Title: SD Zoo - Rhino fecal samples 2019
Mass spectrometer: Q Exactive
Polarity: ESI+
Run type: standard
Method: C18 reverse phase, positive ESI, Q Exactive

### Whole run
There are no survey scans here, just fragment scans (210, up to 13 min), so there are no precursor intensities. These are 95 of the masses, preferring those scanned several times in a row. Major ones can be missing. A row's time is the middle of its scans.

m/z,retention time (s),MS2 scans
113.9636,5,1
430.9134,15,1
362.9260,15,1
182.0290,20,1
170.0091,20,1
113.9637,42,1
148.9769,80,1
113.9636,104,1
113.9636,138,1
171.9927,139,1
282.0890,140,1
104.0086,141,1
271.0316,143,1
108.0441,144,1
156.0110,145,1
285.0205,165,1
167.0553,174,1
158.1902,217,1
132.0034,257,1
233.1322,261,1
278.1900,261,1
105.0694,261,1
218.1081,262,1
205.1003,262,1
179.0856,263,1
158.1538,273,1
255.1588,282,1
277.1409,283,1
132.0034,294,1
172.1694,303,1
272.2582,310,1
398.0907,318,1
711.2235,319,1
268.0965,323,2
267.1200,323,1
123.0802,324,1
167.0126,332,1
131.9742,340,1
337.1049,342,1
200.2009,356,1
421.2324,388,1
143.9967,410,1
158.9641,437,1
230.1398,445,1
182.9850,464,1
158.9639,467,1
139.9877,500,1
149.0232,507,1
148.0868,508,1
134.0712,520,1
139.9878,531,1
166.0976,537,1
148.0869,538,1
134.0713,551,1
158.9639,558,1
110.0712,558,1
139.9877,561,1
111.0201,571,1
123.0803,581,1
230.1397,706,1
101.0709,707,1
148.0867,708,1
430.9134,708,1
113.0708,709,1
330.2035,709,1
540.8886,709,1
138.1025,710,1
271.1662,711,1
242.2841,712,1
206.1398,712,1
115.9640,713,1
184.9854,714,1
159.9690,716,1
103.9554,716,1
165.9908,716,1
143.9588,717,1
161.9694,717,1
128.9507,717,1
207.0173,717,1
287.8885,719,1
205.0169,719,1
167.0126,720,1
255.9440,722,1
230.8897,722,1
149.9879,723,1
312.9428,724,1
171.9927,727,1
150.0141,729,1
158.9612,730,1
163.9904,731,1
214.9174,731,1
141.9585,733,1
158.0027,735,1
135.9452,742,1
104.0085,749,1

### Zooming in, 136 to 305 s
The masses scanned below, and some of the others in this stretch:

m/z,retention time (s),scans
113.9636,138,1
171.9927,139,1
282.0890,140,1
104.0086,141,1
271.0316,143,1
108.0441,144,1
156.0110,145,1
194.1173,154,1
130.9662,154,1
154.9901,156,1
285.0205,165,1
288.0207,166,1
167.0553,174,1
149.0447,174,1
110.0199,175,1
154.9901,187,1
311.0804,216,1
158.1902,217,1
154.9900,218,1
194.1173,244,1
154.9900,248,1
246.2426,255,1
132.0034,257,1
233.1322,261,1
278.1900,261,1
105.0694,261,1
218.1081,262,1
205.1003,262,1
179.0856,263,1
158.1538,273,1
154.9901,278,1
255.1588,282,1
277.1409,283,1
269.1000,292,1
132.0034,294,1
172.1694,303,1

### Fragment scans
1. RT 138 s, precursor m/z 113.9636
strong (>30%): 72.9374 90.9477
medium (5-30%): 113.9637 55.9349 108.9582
Reads as iron adduct ion (FeC2H4NO+).

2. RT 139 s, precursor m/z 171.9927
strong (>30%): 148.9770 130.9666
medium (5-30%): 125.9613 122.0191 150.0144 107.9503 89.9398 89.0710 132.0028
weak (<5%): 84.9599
Reads as inorganic or metal-containing ion.

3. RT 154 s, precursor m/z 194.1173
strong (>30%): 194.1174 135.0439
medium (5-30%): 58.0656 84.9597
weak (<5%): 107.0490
[M]+ of C11H16NO2; best candidate, uncertain: (4-carboxyphenyl)methyl-trimethylazanium, C[N+](C)(C)Cc1ccc(C(=O)O)cc1.
Peaks: 58.0656: C3H8N+; 107.0490: C7H7O+ (C4H9NO lost); 135.0439: C8H7O2+ (C3H9N lost); 194.1174: C11H16NO2+ (precursor)
Chance of each structure for C11H16NO2 [M]+: (4-carboxyphenyl)methyl-trimethylazanium, C[N+](C)(C)Cc1ccc(C(=O)O)cc1, p=57%; (3-carboxyphenyl)methyl-trimethylazanium, C[N+](C)(C)Cc1cccc(C(=O)O)c1, p=6%; something else, p=37%

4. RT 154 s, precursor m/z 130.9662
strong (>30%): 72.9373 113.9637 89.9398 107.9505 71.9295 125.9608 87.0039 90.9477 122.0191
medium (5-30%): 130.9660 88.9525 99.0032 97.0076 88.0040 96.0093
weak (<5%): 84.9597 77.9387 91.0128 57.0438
Reads as iron adduct ion (FeC2H5NO2+).

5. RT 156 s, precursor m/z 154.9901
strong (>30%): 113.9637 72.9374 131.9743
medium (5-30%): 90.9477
Reads as inorganic or metal-containing ion.

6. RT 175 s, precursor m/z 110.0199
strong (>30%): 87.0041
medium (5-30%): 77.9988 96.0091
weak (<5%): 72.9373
Reads as inorganic or metal-containing ion. This scan alone may not settle the call.

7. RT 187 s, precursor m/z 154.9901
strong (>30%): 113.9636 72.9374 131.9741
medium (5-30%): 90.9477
Reads as inorganic or metal-containing ion.

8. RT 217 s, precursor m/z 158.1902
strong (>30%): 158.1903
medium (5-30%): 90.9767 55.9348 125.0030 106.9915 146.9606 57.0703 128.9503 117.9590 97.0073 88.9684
Tentative composition C10H24N+. This scan alone may not settle the call.

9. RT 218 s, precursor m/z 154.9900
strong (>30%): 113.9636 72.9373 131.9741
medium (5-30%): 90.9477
Reads as inorganic or metal-containing ion.

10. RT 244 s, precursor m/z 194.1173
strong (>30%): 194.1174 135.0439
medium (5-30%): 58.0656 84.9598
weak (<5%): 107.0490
[M]+ of C11H16NO2; best candidate, uncertain: (4-carboxyphenyl)methyl-trimethylazanium, C[N+](C)(C)Cc1ccc(C(=O)O)cc1.
Peaks: 58.0656: C3H8N+; 107.0490: C7H7O+ (C4H9NO lost); 135.0439: C8H7O2+ (C3H9N lost); 194.1174: C11H16NO2+ (precursor)
Chance of each structure for C11H16NO2 [M]+: (4-carboxyphenyl)methyl-trimethylazanium, C[N+](C)(C)Cc1ccc(C(=O)O)cc1, p=57%; (3-carboxyphenyl)methyl-trimethylazanium, C[N+](C)(C)Cc1cccc(C(=O)O)c1, p=6%; something else, p=37%

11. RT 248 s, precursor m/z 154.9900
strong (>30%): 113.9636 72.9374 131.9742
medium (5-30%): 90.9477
Reads as inorganic or metal-containing ion.

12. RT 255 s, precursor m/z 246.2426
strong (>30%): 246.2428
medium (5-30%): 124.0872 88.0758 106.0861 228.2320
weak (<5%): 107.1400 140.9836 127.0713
Ion formula C14H32NO2+; adduct and structure open.

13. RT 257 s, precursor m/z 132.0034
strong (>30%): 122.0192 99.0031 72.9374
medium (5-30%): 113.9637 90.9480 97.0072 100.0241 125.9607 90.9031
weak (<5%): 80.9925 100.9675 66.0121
Reads as inorganic or metal-containing ion. This scan alone may not settle the call.

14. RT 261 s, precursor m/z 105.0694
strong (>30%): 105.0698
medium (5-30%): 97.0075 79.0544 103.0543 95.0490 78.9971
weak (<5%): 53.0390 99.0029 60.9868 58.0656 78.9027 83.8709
Ion formula C8H9+; adduct and structure open.

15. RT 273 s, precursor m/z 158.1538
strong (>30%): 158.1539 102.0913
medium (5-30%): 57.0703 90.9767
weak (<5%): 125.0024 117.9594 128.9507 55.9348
Likely formula C9H19NO ([M+H]+, ion C9H20NO+). This scan alone may not settle the call.
Peaks: 57.0703: C4H9+; 102.0913: C5H12NO+ (C4H8 lost); 158.1539: C9H20NO+ (precursor)
Chance of each structure for C9H19NO [M+H]+: 3-methyl-N-(2-methylpropyl)butanamide, CC(C)CNC(=O)CC(C)C, p=4%; N,N-dibutylformamide, CCCCN(C=O)CCCC, p=4%; N-(2-methylpropyl)pentanamide, CCCCC(=O)NCC(C)C, p=4%; something else, p=88%

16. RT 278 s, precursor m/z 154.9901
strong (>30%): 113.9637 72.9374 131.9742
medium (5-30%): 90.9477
Reads as inorganic or metal-containing ion.

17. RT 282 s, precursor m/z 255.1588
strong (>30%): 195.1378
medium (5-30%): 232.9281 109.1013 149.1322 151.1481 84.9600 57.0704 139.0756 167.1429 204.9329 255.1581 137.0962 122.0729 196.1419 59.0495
Likely formula C14H22O4 ([M+H]+, ion C14H23O4+).
Peaks: 57.0704: C4H9+; 59.0495: C3H7O+; 109.1013: C8H13+; 137.0962: C9H13O+; 139.0756: C8H11O2+; 149.1322: C11H17+; 151.1481: C11H19+; 167.1429: C11H19O+ (C3H4O3 lost); 195.1378: C12H19O2+ (C2H4O2 lost); 255.1581: C14H23O4+ (precursor)

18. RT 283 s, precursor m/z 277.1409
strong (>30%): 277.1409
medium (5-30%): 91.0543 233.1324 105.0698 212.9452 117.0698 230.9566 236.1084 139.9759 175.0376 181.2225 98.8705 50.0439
Comes out with scan 17, and together they fit one molecule, C14H22O4, as [M+H]+ there and [M+Na]+ here. So this ion is probably C14H22NaO4+.

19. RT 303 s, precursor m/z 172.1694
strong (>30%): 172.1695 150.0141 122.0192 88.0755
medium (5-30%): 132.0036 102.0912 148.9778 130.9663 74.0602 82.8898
Likely formula C10H21NO ([M+H]+, ion C10H22NO+). Much of the strong signal is not assigned to this ion.

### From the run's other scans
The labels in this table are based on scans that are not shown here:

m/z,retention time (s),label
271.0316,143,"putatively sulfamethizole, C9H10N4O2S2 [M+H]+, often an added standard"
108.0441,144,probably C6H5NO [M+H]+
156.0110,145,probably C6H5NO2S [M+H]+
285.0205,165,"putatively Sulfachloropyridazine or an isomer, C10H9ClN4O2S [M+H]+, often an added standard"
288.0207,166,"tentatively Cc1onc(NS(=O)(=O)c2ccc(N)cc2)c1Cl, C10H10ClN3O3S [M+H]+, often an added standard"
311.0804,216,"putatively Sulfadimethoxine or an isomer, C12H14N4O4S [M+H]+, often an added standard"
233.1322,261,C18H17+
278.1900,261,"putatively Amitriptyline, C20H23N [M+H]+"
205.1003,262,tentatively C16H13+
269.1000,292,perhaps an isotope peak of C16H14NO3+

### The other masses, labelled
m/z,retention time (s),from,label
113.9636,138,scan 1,probably an iron adduct ion
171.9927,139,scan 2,probably an inorganic or metal-containing ion
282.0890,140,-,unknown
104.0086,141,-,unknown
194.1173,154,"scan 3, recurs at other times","tentatively (4-carboxyphenyl)methyl-trimethylazanium, C11H16NO2 [M]+, usually a lab contaminant (perhaps background, or a peak's tail)"
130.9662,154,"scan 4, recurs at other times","probably an iron adduct ion (perhaps background, or a peak's tail)"
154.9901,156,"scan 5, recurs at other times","probably an inorganic or metal-containing ion (perhaps background, or a peak's tail)"
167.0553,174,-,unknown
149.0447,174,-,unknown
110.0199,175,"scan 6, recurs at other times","probably an inorganic or metal-containing ion (perhaps background, or a peak's tail)"
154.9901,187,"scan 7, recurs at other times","probably an inorganic or metal-containing ion (perhaps background, or a peak's tail)"
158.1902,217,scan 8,tentatively C10H24N+
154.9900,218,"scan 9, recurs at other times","probably an inorganic or metal-containing ion (perhaps background, or a peak's tail)"
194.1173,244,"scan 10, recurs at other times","tentatively (4-carboxyphenyl)methyl-trimethylazanium, C11H16NO2 [M]+, usually a lab contaminant (perhaps background, or a peak's tail)"
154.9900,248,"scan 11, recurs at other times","probably an inorganic or metal-containing ion (perhaps background, or a peak's tail)"
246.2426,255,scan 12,probably C14H32NO2+
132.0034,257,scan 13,probably an inorganic or metal-containing ion
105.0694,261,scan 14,probably C8H9+
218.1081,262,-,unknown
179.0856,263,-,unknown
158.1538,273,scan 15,probably C9H19NO [M+H]+
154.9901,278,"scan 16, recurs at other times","probably an inorganic or metal-containing ion (perhaps background, or a peak's tail)"
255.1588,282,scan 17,probably C14H22O4 [M+H]+
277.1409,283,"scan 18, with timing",probably [M+Na]+ of the molecule that gives 255.1588 (C14H22O4)
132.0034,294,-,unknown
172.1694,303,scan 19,probably C10H21NO [M+H]+ (the spectrum may be mixed)

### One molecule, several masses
- At 282 s, 2 masses probably come from one molecule, C14H22O4: 255.1588 [M+H]+ and 277.1409 [M+Na]+.